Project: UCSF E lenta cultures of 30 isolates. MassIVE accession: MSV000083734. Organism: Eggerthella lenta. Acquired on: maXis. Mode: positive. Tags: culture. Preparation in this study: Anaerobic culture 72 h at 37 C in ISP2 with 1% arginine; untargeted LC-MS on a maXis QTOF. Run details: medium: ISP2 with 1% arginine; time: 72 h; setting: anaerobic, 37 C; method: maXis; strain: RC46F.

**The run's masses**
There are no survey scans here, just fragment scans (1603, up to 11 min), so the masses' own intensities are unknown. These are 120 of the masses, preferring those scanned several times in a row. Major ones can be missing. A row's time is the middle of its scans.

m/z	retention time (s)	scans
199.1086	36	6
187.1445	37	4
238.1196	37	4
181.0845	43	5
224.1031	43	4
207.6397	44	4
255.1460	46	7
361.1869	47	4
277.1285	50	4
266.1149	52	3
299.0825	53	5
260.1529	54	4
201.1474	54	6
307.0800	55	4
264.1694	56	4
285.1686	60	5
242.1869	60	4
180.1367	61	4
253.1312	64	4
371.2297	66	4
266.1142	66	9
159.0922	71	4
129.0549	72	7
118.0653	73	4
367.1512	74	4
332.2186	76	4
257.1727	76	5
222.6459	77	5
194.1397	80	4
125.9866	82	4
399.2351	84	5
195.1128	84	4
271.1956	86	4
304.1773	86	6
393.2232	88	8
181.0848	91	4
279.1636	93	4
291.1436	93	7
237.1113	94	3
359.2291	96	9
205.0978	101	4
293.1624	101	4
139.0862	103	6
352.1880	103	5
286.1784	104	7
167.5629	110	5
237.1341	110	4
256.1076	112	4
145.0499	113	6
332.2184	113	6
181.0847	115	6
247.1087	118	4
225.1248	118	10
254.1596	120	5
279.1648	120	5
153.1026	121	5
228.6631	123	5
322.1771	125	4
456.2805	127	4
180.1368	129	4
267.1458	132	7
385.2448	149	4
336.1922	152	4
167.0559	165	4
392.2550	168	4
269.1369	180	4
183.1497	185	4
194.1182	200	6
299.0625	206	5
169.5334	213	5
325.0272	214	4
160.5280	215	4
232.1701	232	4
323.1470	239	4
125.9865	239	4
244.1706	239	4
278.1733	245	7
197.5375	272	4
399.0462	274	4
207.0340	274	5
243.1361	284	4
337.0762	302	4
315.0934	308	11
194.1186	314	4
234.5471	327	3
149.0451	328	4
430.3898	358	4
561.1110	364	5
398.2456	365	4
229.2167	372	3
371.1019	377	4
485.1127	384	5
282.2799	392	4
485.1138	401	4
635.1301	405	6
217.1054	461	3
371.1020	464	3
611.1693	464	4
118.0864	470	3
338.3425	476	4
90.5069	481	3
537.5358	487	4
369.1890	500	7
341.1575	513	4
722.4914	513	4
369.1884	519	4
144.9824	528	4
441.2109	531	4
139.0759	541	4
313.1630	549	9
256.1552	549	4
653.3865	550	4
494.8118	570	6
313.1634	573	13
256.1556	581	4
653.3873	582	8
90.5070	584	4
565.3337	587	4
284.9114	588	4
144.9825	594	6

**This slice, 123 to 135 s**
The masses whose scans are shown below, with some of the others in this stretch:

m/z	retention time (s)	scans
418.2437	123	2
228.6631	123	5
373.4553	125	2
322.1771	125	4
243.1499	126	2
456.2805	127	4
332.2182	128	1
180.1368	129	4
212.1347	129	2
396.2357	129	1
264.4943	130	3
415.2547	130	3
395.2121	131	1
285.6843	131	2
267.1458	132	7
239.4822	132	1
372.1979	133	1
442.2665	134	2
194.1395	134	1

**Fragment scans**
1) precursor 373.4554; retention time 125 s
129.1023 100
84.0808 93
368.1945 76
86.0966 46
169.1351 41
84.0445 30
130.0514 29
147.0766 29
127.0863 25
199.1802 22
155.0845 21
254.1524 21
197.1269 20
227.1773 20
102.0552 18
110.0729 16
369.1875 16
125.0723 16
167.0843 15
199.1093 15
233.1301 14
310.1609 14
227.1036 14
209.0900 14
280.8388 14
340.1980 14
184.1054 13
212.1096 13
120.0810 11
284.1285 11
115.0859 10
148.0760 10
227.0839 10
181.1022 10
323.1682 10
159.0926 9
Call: Small ions: 147.0766 C5H11N2O3+, 120.0810 C8H10N+, 115.0859 C5H11N2O+, 102.0552 C4H8NO2+, 86.0966 C5H12N+, 84.0808 C5H10N+, 84.0445 C4H6NO+.

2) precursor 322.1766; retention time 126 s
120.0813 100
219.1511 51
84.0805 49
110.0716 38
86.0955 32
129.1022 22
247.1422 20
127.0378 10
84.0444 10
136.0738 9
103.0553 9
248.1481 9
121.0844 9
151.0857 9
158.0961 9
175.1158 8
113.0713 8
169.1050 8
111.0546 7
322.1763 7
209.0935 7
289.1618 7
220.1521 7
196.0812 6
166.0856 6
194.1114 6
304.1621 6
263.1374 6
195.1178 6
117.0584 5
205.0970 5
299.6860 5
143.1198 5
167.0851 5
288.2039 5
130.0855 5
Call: Likely formula C16H23N3O4 ([M+H]+, ion C16H24N3O4+).
Possible structures for C16H23N3O4 [M+H]+ (probability):
  0.17 Phe-Val-Gly, CC(C)C(NC(=O)C(N)Cc1ccccc1)C(=O)NCC(=O)O
  0.08 Val-Phe-Gly, CC(C)C(N)C(=O)NC(Cc1ccccc1)C(=O)NCC(=O)O
  0.04 Phe-Gly-Val, CC(C)C(NC(=O)CNC(=O)C(N)Cc1ccccc1)C(=O)O
  0.71 other
Annotated peaks:
  322.1763 precursor
  209.0935 C10H13N2O3+
  205.0970 C11H13N2O2+
  195.1178 C15H15+
  167.0851 C13H11+
  166.0856 C9H12NO2+
  158.0961 C11H12N+
  130.0855 C6H12NO2+
  129.1022 C6H13N2O+
  127.0378 C4H5N3O2+•
  120.0813 C8H10N+
  113.0713 C5H9N2O+
  111.0546 C5H7N2O+
  110.0716 C5H8N3+
  103.0553 C8H7+
  84.0805 C5H10N+
  84.0444 C4H6NO+

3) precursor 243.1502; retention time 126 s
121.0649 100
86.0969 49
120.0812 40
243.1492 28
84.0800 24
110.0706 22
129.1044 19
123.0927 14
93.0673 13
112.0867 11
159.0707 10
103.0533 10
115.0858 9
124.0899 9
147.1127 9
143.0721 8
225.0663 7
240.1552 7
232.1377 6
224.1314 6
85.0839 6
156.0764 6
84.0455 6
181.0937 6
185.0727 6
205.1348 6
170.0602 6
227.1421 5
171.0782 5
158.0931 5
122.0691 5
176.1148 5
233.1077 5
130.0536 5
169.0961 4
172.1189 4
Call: Best ion formula, uncertain: C15H19N2O+. This scan alone may not settle the call.
Annotated peaks:
  243.1492 precursor
  205.1348 C12H17N2O+ (C3H2 lost)
  170.0602 C11H8NO+ (C4H11N lost)
  123.0927 C7H11N2+
  121.0649 C8H9O+
  120.0812 C8H10N+
  115.0858 C5H11N2O+
  86.0969 C5H12N+
  84.0800 C5H10N+
  84.0455 C4H6NO+

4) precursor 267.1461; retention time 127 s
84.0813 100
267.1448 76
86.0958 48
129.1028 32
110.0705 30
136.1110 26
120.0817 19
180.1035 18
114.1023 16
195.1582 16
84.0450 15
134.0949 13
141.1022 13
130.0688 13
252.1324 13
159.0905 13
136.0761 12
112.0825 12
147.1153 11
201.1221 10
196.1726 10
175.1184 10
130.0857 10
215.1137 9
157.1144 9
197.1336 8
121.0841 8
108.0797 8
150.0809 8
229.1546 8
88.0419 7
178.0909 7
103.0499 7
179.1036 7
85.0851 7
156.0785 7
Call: Best ion formula, uncertain: C12H19N4O3+. This scan alone may not settle the call.
Annotated peaks:
  267.1448 precursor
  215.1137 C8H15N4O3+ (C4H4 lost)
  175.1184 C6H15N4O2+ (C6H4O lost)
  141.1022 C7H13N2O+
  136.0761 C8H10NO+
  130.0857 C6H12NO2+
  129.1028 C6H13N2O+
  120.0817 C8H10N+
  114.1023 C5H12N3+
  110.0705 C5H8N3+
  103.0499 C3H7N2O2+
  86.0958 C5H12N+
  84.0813 C5H10N+
  84.0450 C4H6NO+

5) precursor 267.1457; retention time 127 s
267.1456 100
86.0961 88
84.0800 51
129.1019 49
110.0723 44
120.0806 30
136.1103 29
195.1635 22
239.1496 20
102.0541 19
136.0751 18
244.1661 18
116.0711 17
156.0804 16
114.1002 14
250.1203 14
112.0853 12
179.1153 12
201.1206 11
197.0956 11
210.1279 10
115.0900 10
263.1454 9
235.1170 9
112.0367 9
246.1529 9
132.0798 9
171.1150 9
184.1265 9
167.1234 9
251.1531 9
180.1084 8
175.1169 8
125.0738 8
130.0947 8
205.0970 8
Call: Best ion formula, uncertain: C12H19N4O3+. This scan alone may not settle the call.
Annotated peaks:
  267.1456 precursor
  250.1203 C12H16N3O3+ (NH3 lost)
  239.1496 C11H19N4O2+ (CO lost)
  205.0970 C11H13N2O2+ (CH6N2O lost)
  197.0956 C12H11N3+•
  179.1153 C5H15N4O3+ (C7H4 lost)
  156.0804 C11H10N+
  136.0751 C8H10NO+
  129.1019 C6H13N2O+
  120.0806 C8H10N+
  116.0711 C5H10NO2+
  110.0723 C5H8N3+
  86.0961 C5H12N+
  84.0800 C5H10N+

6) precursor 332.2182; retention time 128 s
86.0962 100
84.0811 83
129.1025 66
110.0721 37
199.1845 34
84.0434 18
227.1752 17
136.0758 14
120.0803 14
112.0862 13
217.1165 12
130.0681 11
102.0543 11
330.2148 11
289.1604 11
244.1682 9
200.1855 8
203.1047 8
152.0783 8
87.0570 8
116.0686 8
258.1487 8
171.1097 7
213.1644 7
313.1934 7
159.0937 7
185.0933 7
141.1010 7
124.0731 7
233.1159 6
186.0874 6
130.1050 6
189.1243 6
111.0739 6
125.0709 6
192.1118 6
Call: Best ion formula, uncertain: C15H30N3O5+.
Possible structures for C15H29N3O5 [M+H]+ (probability):
  0.14 Ile-Ile-Ser, CCC(C)C(N)C(=O)NC(C(=O)NC(CO)C(=O)O)C(C)CC
  0.09 Ile-Leu-Ser, CCC(C)C(N)C(=O)NC(CC(C)C)C(=O)NC(CO)C(=O)O
  0.06 Leu-Ile-Ser, CCC(C)C(NC(=O)C(N)CC(C)C)C(=O)NC(CO)C(=O)O
  0.04 Leu-Leu-Ser, CC(C)CC(N)C(=O)NC(CC(C)C)C(=O)NC(CO)C(=O)O
  0.67 other
Annotated peaks:
  227.1752 C12H23N2O2+
  189.1243 C8H17N2O3+
  186.0874 C7H12N3O3+
  185.0933 C8H13N2O3+
  136.0758 C8H10NO+
  129.1025 C6H13N2O+
  125.0709 C6H9N2O+
  120.0803 C8H10N+
  112.0862 C5H10N3+
  110.0721 C5H8N3+
  102.0543 C4H8NO2+
  86.0962 C5H12N+
  84.0811 C5H10N+

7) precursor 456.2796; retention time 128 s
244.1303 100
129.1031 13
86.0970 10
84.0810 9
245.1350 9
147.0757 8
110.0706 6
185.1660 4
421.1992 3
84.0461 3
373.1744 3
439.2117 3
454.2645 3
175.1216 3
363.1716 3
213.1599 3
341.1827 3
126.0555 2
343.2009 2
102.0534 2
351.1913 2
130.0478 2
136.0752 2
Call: Likely formula C21H37N5O6 ([M+H]+, ion C21H38N5O6+).
Annotated peaks:
  244.1303 C10H18N3O4+
  129.1031 C6H13N2O+
  110.0706 C5H8N3+
  86.0970 C5H12N+
  84.0810 C5H10N+

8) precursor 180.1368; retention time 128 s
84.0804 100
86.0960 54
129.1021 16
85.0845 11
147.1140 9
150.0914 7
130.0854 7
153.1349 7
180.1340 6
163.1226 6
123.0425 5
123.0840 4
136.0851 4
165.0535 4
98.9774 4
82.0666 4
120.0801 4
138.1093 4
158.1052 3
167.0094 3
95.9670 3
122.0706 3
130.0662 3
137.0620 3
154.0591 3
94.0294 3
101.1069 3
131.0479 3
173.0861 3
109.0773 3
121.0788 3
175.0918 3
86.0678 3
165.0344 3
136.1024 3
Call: Small ions: 86.0960 C5H12N+, 84.0804 C5H10N+.

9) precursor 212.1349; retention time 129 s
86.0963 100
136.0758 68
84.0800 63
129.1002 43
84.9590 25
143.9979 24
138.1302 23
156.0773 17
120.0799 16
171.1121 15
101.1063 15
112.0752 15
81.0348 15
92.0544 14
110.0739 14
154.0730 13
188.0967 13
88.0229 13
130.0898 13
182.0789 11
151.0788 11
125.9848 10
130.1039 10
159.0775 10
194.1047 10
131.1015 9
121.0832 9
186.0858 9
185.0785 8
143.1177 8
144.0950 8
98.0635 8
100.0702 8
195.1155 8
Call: Small ions: 86.0963 C5H12N+, 84.0800 C5H10N+.

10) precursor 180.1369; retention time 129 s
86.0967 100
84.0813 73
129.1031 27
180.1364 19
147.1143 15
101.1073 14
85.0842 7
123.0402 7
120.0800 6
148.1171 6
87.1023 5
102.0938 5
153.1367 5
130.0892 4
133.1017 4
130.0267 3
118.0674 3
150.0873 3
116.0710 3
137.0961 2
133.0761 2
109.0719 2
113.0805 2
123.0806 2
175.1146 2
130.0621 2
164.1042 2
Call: Small ions: 86.0967 C5H12N+, 84.0813 C5H10N+.

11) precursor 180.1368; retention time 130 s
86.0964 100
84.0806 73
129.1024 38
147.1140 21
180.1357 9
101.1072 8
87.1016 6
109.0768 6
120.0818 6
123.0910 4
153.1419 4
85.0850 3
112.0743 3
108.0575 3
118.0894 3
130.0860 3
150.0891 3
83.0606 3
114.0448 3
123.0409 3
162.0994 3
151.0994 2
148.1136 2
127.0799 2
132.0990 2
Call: Small ions: 120.0818 C8H10N+, 109.0768 C6H9N2+, 86.0964 C5H12N+, 84.0806 C5H10N+.

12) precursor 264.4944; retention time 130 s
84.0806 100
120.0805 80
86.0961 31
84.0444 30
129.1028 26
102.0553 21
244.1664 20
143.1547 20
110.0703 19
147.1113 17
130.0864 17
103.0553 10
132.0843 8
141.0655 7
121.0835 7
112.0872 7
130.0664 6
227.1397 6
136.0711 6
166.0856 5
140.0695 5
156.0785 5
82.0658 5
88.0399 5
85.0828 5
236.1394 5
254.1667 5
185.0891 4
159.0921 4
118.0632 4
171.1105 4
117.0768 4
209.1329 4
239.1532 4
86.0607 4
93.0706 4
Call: Not annotated.

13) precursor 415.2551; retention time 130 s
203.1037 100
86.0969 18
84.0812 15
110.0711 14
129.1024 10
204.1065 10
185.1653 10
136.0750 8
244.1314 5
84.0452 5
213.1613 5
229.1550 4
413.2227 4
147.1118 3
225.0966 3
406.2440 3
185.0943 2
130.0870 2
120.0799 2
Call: Best ion formula, uncertain: C19H35N4O6+. This scan alone may not settle the call.
Annotated peaks:
  229.1550 C11H21N2O3+
  213.1613 C11H21N2O2+
  203.1037 C8H15N2O4+
  185.1653 C10H21N2O+
  136.0750 C8H10NO+
  129.1024 C6H13N2O+
  110.0711 C5H8N3+
  86.0969 C5H12N+
  84.0812 C5H10N+
  84.0452 C4H6NO+

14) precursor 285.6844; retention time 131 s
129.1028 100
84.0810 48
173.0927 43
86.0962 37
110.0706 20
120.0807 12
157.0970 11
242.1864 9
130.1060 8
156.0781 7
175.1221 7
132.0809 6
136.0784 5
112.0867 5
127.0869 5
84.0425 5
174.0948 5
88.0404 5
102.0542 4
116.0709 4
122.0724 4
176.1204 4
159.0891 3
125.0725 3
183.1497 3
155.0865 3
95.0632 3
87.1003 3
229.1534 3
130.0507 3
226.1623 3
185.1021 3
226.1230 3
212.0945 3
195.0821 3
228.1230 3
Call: Small ions: 84.0810 C5H10N+.

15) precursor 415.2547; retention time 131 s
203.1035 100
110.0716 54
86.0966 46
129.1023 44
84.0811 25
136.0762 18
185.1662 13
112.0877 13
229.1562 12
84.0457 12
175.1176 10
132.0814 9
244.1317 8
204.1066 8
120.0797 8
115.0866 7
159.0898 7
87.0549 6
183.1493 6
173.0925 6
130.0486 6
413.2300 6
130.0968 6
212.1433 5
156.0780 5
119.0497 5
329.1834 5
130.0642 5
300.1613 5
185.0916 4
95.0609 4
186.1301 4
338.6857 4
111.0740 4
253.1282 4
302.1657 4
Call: Best ion formula, uncertain: C19H35N4O6+. This scan alone may not settle the call.
Annotated peaks:
  329.1834 C14H25N4O5+ (C5H10O lost)
  300.1613 C18H22NO3+
  229.1562 C11H21N2O3+
  212.1433 C15H18N+
  203.1035 C8H15N2O4+
  185.1662 C10H21N2O+
  185.0916 C8H13N2O3+
  183.1493 C10H19N2O+
  173.0925 C7H13N2O3+
  136.0762 C8H10NO+
  132.0814 C9H10N+
  130.0968 C5H12N3O+
  129.1023 C6H13N2O+
  119.0497 C8H7O+
  115.0866 C5H11N2O+
  112.0877 C5H10N3+
  110.0716 C5H8N3+
  95.0609 C5H7N2+
  87.0549 C3H7N2O+
  86.0966 C5H12N+
  84.0811 C5H10N+

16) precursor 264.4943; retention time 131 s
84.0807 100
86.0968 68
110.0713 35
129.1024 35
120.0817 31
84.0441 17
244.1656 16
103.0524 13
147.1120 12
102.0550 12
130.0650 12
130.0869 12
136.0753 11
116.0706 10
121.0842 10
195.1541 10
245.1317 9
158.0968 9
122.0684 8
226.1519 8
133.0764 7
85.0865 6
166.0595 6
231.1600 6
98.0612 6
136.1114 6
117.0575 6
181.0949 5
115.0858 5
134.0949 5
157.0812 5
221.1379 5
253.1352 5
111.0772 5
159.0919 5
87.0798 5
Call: No confident match or formula.

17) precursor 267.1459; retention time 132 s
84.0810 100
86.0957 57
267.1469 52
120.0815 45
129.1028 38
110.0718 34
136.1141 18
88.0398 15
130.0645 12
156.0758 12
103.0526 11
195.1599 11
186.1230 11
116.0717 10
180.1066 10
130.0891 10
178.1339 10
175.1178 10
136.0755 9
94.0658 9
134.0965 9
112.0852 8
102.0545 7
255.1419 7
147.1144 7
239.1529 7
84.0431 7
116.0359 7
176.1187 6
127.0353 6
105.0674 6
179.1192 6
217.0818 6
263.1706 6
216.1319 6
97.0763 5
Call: Best ion formula, uncertain: C12H19N4O3+.
Annotated peaks:
  267.1469 precursor
  195.1599 C10H19N4+ (C2O3 lost)
  186.1230 C8H16N3O2+ (C4H3NO lost)
  179.1192 C10H15N2O+ (C2H4N2O2 lost)
  178.1339 C10H16N3+ (C2H3NO3 lost)
  176.1187 C10H14N3+ (C2H5NO3 lost)
  136.0755 C8H10NO+
  134.0965 C9H12N+
  130.0645 C9H8N+
  129.1028 C6H13N2O+
  120.0815 C8H10N+
  116.0717 C5H10NO2+
  110.0718 C5H8N3+
  102.0545 C4H8NO2+
  97.0763 C5H9N2+
  94.0658 C6H8N+
  88.0398 C3H6NO2+
  86.0957 C5H12N+
  84.0810 C5H10N+

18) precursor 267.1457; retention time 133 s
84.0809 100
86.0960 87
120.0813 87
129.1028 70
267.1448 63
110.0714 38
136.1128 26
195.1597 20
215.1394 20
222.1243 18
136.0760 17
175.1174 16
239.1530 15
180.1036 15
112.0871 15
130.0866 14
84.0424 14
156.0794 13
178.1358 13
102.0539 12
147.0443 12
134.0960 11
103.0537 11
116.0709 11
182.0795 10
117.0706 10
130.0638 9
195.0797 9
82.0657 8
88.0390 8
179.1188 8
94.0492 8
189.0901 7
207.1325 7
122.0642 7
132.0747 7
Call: Best ion formula, uncertain: C12H19N4O3+.
Annotated peaks:
  267.1448 precursor
  222.1243 C11H16N3O2+ (CH3NO lost)
  195.1597 C10H19N4+ (C2O3 lost)
  182.0795 C7H10N4O2+•
  179.1188 C10H15N2O+ (C2H4N2O2 lost)
  147.0443 C9H7O2+
  136.1128 C9H14N+
  136.0760 C8H10NO+
  134.0960 C9H12N+
  130.0866 C6H12NO2+
  129.1028 C6H13N2O+
  120.0813 C8H10N+
  117.0706 C9H9+
  116.0709 C5H10NO2+
  112.0871 C5H10N3+
  110.0714 C5H8N3+
  103.0537 C8H7+
  94.0492 C2H8NO3+
  88.0390 C3H6NO2+
  86.0960 C5H12N+
  84.0809 C5H10N+
  82.0657 C5H8N+

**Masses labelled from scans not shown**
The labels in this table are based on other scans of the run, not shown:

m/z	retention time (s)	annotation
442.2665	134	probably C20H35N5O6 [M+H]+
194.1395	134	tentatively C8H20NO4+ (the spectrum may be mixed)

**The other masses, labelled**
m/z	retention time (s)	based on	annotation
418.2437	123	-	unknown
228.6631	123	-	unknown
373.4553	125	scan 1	unknown
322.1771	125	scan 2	probably C16H23N3O4 [M+H]+
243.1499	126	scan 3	tentatively C15H19N2O+
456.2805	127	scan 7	probably C21H37N5O6 [M+H]+
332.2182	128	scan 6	tentatively C15H30N3O5+
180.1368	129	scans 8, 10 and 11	unknown
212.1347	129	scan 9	unknown
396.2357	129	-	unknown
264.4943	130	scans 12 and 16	unknown
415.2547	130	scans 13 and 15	tentatively C19H35N4O6+
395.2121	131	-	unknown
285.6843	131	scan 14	unknown
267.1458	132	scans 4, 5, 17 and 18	tentatively C12H19N4O3+
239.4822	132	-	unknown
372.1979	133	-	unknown